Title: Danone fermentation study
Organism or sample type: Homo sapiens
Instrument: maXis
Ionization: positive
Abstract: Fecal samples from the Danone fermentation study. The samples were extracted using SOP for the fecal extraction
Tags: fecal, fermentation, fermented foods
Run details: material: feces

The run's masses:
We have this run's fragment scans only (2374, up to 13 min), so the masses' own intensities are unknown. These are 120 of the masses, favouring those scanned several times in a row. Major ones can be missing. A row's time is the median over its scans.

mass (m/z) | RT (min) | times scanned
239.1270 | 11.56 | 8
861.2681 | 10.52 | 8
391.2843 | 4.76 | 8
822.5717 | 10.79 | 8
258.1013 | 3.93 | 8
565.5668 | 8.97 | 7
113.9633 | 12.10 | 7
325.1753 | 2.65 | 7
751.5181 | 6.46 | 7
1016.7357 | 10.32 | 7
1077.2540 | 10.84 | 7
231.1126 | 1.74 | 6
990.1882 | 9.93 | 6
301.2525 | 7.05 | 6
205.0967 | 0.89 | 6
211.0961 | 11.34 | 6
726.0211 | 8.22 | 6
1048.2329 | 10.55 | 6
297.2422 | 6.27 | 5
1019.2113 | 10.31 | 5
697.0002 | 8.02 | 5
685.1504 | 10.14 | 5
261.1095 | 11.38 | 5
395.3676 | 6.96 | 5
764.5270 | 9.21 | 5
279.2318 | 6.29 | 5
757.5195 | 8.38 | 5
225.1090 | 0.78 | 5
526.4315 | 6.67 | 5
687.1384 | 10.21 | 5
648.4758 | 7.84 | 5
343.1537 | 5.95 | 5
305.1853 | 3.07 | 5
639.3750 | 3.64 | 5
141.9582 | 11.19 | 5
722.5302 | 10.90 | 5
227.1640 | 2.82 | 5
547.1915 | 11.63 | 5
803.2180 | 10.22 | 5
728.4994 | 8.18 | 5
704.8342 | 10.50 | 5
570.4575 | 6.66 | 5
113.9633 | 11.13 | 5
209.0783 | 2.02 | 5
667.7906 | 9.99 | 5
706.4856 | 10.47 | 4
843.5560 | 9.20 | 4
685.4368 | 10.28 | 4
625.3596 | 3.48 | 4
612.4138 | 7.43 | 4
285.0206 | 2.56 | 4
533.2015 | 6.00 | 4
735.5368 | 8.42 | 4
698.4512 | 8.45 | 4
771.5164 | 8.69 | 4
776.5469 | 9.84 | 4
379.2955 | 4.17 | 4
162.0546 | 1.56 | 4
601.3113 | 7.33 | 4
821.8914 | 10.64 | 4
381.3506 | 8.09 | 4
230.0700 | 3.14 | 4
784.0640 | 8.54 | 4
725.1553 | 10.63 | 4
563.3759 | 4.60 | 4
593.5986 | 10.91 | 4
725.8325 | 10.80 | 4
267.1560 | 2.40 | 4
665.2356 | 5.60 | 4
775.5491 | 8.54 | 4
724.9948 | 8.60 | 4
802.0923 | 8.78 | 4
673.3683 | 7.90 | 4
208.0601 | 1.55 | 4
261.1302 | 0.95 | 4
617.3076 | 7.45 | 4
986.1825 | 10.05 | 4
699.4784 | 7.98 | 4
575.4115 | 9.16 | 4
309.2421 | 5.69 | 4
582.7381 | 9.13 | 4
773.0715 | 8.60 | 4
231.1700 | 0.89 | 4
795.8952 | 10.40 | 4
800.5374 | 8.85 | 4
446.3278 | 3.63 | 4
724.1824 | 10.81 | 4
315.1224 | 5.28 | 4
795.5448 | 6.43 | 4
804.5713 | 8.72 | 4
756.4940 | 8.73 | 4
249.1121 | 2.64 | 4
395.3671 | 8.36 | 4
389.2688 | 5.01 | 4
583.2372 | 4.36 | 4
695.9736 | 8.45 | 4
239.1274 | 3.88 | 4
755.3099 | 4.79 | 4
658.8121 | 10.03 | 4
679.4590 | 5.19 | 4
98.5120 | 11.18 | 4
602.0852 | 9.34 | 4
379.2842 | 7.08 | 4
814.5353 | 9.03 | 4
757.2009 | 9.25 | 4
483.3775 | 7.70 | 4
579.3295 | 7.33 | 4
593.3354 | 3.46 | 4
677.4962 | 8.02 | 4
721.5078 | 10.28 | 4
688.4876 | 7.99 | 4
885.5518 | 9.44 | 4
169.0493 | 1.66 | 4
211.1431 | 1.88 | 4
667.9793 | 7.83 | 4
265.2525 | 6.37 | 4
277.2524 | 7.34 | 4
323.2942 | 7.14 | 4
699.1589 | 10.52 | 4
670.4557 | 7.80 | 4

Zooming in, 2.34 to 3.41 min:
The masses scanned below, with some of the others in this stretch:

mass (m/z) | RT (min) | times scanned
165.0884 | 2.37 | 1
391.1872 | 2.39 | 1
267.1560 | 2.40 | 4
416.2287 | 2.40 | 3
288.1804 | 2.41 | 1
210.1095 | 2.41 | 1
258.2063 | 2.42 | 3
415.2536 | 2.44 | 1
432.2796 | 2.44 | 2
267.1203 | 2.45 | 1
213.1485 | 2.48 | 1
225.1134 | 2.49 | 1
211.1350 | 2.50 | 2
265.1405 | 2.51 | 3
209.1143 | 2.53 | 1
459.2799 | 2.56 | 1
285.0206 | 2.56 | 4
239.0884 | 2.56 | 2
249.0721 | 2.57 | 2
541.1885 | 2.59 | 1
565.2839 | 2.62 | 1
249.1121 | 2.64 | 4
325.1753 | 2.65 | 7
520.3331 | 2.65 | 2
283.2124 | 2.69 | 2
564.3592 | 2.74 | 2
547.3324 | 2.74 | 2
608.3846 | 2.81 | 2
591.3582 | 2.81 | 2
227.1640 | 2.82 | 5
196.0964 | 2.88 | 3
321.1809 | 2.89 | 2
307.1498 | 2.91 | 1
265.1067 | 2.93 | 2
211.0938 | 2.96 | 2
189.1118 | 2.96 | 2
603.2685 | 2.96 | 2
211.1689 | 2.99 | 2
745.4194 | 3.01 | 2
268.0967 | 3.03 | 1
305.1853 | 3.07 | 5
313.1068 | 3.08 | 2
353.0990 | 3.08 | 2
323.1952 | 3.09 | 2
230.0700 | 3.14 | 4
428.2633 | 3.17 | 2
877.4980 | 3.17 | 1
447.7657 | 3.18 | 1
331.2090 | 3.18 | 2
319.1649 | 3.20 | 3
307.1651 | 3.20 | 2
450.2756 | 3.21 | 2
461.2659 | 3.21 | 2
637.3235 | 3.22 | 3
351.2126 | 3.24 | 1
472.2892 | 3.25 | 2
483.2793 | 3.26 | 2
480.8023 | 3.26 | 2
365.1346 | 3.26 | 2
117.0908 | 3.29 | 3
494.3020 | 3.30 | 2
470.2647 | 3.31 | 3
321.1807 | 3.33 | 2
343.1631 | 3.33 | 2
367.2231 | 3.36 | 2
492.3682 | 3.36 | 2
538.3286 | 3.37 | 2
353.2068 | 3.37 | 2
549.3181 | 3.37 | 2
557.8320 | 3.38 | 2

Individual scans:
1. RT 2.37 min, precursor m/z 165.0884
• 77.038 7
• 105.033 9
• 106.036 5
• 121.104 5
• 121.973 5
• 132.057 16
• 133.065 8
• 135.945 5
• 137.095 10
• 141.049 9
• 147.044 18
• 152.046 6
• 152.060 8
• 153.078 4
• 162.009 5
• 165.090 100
Best ion formula, uncertain: C8H14NaO2+. This scan alone may not settle the call.

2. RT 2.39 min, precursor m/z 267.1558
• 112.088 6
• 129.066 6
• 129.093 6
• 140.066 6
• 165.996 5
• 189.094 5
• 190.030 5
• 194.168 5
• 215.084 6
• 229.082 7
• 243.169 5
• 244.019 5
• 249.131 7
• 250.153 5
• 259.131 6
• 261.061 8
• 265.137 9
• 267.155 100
Best ion formula, uncertain: C13H24NaO4+. This scan alone may not settle the call.

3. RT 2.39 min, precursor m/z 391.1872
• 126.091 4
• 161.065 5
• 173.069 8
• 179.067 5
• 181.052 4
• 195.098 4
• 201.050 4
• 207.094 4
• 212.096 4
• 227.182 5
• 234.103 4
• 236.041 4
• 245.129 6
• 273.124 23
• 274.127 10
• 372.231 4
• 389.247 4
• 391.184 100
Mass differences fit C6H10O4 to 245.129. Low-mass fragments fit 126.091 C7H12NO+. Formula: undetermined. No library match.

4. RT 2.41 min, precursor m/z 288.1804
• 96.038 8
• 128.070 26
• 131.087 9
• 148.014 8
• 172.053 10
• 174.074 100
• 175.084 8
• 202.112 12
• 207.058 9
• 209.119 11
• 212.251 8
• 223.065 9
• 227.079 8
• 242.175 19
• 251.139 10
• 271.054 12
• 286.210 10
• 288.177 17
Best ion formula, uncertain: C14H26NO5+. Much of the strong signal is not assigned to this ion.

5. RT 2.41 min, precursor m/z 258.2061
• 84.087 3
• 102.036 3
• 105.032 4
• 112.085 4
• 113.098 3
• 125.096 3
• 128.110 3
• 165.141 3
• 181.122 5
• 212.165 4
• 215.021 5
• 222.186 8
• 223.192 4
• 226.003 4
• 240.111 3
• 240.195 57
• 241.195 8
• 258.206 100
Likely formula C14H27NO3 ([M+H]+, ion C14H28NO3+).
Annotated peaks: 258.206 C14H28NO3+ (precursor); 240.195 C14H26NO2+ (H2O lost); 181.122 C11H17O2+; 125.096 C8H13O+

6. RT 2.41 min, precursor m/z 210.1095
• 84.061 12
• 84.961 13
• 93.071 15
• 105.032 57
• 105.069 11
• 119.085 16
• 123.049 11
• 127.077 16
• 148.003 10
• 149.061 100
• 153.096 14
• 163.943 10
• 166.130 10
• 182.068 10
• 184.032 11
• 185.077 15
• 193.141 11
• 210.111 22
Formula: undetermined. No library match.

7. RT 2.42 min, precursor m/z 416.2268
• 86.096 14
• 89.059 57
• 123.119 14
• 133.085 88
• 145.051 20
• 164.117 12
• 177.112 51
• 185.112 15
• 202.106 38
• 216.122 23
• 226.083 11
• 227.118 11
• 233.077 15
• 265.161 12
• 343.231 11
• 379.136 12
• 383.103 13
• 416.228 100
Likely formula C20H33NO8 ([M+H]+, ion C20H34NO8+). This scan alone may not settle the call.
Annotated peaks: 416.228 C20H34NO8+ (precursor); 226.083 C11H14O5+•; 202.106 C9H16NO4+; 177.112 C8H17O4+; 133.085 C6H13O3+; 89.059 C4H9O2+; 86.096 C5H12N+

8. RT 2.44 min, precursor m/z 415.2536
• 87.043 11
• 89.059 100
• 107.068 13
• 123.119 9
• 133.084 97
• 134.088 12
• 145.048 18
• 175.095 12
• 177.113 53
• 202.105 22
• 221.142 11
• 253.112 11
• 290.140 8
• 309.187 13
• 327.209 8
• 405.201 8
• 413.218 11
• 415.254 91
Composition C18H39O10+; not identified further. This scan alone may not settle the call.

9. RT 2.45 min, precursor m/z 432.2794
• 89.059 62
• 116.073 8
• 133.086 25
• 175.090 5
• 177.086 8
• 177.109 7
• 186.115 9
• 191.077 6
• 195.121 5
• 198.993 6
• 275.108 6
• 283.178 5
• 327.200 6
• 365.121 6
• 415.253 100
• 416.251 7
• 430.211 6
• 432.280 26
[M+NH4]+ of C18H38O10; best candidate, uncertain: Nonaethylene glycol, OCCOCCOCCOCCOCCOCCOCCOCCOCCO. Another ion of the same compound would help confirm this.
Annotated peaks: 432.280 C18H42NO10+ (precursor); 415.253 C18H39O10+ (NH3 lost); 327.200 C14H31O8+; 133.086 C6H13O3+; 89.059 C4H9O2+

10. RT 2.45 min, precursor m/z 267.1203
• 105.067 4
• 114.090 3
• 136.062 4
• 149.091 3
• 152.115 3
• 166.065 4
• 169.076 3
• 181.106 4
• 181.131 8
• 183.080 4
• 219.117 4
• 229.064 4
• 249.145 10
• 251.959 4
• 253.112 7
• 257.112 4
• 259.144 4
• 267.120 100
Composition C12H20NaO5+; not identified further. Another ion of the same compound would help confirm this.

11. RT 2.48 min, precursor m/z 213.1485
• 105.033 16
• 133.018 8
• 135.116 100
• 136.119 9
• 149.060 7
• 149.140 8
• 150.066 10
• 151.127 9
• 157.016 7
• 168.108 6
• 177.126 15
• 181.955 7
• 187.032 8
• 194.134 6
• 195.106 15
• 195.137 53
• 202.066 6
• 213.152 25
Likely formula C12H20O3 ([M+H]+, ion C12H21O3+).
Ranked candidates for C12H20O3 [M+H]+: Dihydrojasmonic Acid, CCCCCC1C(=O)CCC1CC(=O)O, p=26%; 6-hexyl-5-methyloxane-2,4-dione, CCCCCCC1OC(=O)CC(=O)C1C, p=4%; CC12CCC(CC(=O)O)(CC1O)C2(C)C, p=3%; not listed, p=67%
Annotated peaks: 195.137 C12H19O2+ (H2O lost); 135.116 C10H15+ (C2H6O3 lost); 105.033 C7H5O+

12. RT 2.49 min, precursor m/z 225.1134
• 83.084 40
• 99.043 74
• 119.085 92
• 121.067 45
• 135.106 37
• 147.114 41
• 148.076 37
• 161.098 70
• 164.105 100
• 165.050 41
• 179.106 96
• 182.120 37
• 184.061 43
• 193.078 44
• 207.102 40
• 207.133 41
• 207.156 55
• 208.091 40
Mass differences fit H2O to 207.102, CH2O2 + H2O to 161.098. Low-mass fragments fit 119.085 C9H11+. Formula: undetermined. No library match.

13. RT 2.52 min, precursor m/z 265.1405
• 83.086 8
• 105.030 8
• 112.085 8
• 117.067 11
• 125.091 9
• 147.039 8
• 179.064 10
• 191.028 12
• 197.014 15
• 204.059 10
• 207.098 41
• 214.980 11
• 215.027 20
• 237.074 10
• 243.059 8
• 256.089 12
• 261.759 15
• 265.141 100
Best ion formula, uncertain: C13H22NaO4+. This scan alone may not settle the call.

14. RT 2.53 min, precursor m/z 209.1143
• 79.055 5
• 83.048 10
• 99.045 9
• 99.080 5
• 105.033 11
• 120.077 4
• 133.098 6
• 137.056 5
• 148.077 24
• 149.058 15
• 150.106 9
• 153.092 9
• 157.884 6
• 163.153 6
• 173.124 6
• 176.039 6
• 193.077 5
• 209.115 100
Best ion formula, uncertain: C10H18NaO3+. This scan alone may not settle the call.

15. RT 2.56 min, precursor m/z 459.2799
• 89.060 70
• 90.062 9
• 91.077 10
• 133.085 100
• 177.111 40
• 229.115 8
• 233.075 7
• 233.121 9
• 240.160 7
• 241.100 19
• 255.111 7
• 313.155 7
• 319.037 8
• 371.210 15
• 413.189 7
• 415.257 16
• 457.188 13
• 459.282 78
Likely decaethylene glycol, OCCOCCOCCOCCOCCOCCOCCOCCOCCOCCO (C20H42O11, [M+H]+). Likely class: Organooxygen compounds.
Ranked candidates for C20H42O11 [M+H]+: decaethylene glycol, OCCOCCOCCOCCOCCOCCOCCOCCOCCOCCO, p=82%; not listed, p=18%
Annotated peaks: 459.282 C20H43O11+ (precursor); 133.085 C6H13O3+ from *CCOCCOCCO; 89.060 C4H9O2+ from *CCOCCO

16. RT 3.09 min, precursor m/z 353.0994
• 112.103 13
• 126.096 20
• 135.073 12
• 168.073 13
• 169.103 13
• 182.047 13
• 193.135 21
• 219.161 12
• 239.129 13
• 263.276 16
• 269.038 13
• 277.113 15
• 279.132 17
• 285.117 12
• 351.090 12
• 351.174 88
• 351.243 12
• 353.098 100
Best ion formula, uncertain: C18H18NaO6+. Another ion of the same compound would help confirm this.

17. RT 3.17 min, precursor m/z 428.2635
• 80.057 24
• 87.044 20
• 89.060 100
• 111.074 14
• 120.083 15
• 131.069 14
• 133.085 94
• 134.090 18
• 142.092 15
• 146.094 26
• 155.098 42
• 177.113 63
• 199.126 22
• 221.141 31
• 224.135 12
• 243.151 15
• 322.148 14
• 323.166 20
Best ion formula, uncertain: C22H38NO7+. This scan alone may not settle the call.

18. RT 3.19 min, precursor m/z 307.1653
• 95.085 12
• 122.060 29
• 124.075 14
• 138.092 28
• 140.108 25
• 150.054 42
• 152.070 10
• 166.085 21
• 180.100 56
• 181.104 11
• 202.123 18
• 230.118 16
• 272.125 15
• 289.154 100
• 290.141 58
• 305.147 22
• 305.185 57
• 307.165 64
Composition C16H23N2O4+; not identified further.

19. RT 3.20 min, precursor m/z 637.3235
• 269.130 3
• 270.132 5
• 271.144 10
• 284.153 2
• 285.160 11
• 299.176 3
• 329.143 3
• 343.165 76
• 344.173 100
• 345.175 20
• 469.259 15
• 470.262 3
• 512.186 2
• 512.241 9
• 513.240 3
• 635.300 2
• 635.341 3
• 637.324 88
Best ion formula, uncertain: C34H45N4O8+. Another ion of the same compound would help confirm this.
Annotated peaks: 637.324 C34H45N4O8+ (precursor); 512.241 C32H34NO5+; 344.173 C19H24N2O4+•; 343.165 C19H23N2O4+; 285.160 C17H21N2O2+; 271.144 C16H19N2O2+; 270.132 C13H20NO5+

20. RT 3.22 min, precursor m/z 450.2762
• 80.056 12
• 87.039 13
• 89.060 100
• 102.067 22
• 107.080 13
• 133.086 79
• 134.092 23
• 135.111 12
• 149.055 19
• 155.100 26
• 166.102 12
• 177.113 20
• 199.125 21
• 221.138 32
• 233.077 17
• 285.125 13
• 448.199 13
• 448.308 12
Low-mass fragments fit 133.086 C6H13O3+. Commonly read as 133.086 (polyethylene glycol unit), though other structures fit. Formula: undetermined. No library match.

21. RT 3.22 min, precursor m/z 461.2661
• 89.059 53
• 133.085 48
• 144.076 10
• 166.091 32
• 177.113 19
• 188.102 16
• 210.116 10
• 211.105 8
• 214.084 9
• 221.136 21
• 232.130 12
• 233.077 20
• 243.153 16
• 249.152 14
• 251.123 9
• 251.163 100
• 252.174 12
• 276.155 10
Best ion formula, uncertain: C25H37N2O6+. This scan alone may not settle the call.
Annotated peaks: 252.174 C18H22N+; 251.163 C15H23O3+; 251.123 C9H19N2O6+

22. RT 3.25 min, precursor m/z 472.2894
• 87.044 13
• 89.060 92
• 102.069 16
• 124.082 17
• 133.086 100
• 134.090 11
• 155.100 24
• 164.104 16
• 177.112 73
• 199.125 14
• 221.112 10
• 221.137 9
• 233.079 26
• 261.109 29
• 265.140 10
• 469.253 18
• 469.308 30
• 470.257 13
Best ion formula, uncertain: C24H42NO8+.
Annotated peaks: 177.112 C8H17O4+; 133.086 C6H13O3+; 89.060 C4H9O2+; 87.044 C4H7O2+

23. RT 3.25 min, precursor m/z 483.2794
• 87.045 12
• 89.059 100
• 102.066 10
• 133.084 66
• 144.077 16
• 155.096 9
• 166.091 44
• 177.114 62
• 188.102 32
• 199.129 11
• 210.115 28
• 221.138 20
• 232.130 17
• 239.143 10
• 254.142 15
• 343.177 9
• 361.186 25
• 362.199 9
Low-mass fragments fit 144.077 C5H10N3O2+, 102.066 C3H8N3O+, 89.059 C4H9O2+. Commonly read as 89.059 (polyethylene glycol unit), though other structures fit. Formula: undetermined. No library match.

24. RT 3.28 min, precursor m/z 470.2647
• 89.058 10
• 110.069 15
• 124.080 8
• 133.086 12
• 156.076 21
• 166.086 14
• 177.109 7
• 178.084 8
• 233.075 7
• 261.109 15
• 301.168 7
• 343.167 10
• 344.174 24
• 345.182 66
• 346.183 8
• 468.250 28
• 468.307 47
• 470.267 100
Low-mass fragments fit 166.086 C9H12NO2+, 156.076 C6H10N3O2+. Formula: undetermined. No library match.

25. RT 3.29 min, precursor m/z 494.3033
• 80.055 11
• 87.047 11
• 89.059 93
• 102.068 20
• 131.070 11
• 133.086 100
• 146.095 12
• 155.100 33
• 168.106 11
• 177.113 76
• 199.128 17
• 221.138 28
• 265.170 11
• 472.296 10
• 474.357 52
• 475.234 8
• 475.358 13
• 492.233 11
Low-mass fragments fit 133.086 C6H13O3+, 131.070 C6H11O3+, 89.059 C4H9O2+. Commonly read as 133.086 (polyethylene glycol unit), 89.059 (polyethylene glycol unit), though other structures fit. Formula: undetermined. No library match.

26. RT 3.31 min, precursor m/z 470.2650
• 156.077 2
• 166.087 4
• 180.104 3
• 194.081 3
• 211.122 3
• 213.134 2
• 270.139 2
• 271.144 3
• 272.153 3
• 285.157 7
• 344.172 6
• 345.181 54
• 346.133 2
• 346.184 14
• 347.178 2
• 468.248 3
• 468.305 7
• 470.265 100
Best ion formula, uncertain: C26H36N3O5+. May be an in-source fragment.
Annotated peaks: 470.265 C26H36N3O5+ (precursor); 345.181 C19H25N2O4+; 344.172 C19H24N2O4+•; 285.157 C14H23NO5+•; 271.144 C16H19N2O2+; 211.122 C14H15N2+; 194.081 C10H12NO3+; 166.087 C9H12NO2+; 156.077 C6H10N3O2+

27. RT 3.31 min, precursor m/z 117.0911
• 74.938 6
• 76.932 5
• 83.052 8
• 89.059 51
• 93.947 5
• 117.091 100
Likely formula C6H12O2 ([M+H]+, ion C6H13O2+).
Annotated peaks: 117.091 C6H13O2+ (precursor); 89.059 C4H9O2+ (C2H4 lost)

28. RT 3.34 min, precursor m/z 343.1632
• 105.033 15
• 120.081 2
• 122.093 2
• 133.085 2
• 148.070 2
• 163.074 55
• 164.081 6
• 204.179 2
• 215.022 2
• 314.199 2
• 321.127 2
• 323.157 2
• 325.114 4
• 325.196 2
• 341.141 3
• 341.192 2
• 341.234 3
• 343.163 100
Best ion formula, uncertain: C17H24N2NaO4+. This scan alone may not settle the call.
Annotated peaks: 343.163 C17H24N2NaO4+ (precursor); 163.074 C10H11O2+; 105.033 C7H5O+

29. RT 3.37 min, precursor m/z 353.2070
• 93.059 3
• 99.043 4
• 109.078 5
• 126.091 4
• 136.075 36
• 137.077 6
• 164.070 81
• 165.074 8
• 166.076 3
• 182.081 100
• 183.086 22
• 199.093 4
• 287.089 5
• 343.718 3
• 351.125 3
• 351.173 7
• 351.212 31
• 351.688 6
Best ion formula, uncertain: C18H29N2O5+. This scan alone may not settle the call.
Ranked candidates for C18H28N2O5 [M+H]+: CC(C)(C)OC(=O)NC(C=CC(=O)OC1CCC1)CC1CCNC1=O, p=11%; not listed, p=89%
Annotated peaks: 182.081 C9H12NO3+; 164.070 C9H10NO2+; 136.075 C8H10NO+; 126.091 C7H12NO+

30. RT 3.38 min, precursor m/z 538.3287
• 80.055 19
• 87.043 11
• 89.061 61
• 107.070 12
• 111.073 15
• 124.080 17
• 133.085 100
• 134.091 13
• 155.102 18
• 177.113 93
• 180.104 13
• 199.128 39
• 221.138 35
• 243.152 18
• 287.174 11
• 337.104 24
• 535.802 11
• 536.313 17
Low-mass fragments fit 133.085 C6H13O3+, 107.070 C4H11O3+. Commonly read as 133.085 (polyethylene glycol unit), though other structures fit. Formula: undetermined. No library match.

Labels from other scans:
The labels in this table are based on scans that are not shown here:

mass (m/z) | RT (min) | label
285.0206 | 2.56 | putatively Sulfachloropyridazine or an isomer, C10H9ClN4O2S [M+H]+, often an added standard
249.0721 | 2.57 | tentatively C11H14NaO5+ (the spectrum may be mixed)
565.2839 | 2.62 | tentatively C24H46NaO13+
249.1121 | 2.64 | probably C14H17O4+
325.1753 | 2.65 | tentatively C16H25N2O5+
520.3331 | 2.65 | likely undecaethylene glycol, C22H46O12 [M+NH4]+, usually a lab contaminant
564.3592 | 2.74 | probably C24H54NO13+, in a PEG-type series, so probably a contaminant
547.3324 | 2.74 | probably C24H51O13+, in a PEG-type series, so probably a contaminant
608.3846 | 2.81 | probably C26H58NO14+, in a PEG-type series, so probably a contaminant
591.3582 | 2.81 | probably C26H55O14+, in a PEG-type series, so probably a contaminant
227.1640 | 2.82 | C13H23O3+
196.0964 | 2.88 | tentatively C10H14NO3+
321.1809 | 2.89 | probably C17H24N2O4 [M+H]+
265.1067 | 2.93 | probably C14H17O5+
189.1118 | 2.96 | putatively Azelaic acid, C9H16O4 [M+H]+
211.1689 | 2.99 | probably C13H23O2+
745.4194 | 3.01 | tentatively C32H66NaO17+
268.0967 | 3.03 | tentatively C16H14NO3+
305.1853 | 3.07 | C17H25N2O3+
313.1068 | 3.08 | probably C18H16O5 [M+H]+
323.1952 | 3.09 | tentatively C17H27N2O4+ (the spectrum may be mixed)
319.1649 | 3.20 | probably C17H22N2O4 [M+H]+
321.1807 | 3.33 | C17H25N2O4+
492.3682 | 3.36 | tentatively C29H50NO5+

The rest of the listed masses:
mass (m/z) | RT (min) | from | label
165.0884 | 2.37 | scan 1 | tentatively C8H14NaO2+
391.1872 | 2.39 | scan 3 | unassigned
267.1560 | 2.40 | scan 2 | tentatively C13H24NaO4+
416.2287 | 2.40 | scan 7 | probably C20H33NO8 [M+H]+
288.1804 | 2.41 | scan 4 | tentatively C14H26NO5+ (the spectrum may be mixed)
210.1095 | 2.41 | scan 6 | unassigned
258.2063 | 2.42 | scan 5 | probably C14H27NO3 [M+H]+
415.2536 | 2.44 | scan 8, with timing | probably [M+H]+ of the molecule that gives 432.2796 (tentatively Nonaethylene glycol), usually a lab contaminant
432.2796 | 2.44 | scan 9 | tentatively Nonaethylene glycol, C18H38O10 [M+NH4]+, usually a lab contaminant
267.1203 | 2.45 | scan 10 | probably C12H20NaO5+
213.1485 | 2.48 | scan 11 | probably C12H20O3 [M+H]+
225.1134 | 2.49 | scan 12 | unassigned
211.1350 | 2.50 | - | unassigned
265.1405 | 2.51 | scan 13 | tentatively C13H22NaO4+
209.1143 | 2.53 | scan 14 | tentatively C10H18NaO3+
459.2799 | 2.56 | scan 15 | likely decaethylene glycol, C20H42O11 [M+H]+, usually a lab contaminant
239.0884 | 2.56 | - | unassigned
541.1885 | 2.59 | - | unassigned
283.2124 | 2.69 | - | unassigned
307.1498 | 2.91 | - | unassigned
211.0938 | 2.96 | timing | probably [M+Na]+ of the molecule that gives 189.1118 (putatively Azelaic acid)
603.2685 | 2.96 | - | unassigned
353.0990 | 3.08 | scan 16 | tentatively C18H18NaO6+
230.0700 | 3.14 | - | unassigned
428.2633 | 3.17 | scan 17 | tentatively C22H38NO7+, in a PEG-type series, so probably a contaminant
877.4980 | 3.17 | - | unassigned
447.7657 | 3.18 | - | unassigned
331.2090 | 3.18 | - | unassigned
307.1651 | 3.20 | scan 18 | probably C16H23N2O4+
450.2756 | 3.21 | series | likely a PEG-type polymer or detergent, in a series with steps of C2H4O
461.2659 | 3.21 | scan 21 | tentatively C25H37N2O6+
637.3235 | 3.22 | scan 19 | tentatively C34H45N4O8+
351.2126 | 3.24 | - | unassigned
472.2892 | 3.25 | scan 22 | tentatively C24H42NO8+, in a PEG-type series, so probably a contaminant
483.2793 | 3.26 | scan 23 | unassigned
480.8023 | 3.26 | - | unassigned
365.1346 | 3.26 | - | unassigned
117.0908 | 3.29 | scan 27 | probably C6H12O2 [M+H]+
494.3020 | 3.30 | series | likely a PEG-type polymer or detergent, in a series with steps of C2H4O
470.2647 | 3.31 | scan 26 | tentatively C26H36N3O5+
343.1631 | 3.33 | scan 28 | tentatively C17H24N2NaO4+
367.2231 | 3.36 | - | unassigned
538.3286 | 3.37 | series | likely a PEG-type polymer or detergent, in a series with steps of C2H4O
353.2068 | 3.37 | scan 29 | tentatively C18H29N2O5+
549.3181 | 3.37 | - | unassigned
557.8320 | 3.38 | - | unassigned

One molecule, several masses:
- At 2.44 min, 2 masses probably come from one molecule, tentatively Nonaethylene glycol (C18H38O10), usually a lab contaminant: 432.2796 [M+NH4]+ and 415.2536 [M+H]+.
- At 2.96 min, 2 masses probably come from one molecule, putatively Azelaic acid (C9H16O4): 189.1118 [M+H]+ and 211.0938 [M+Na]+.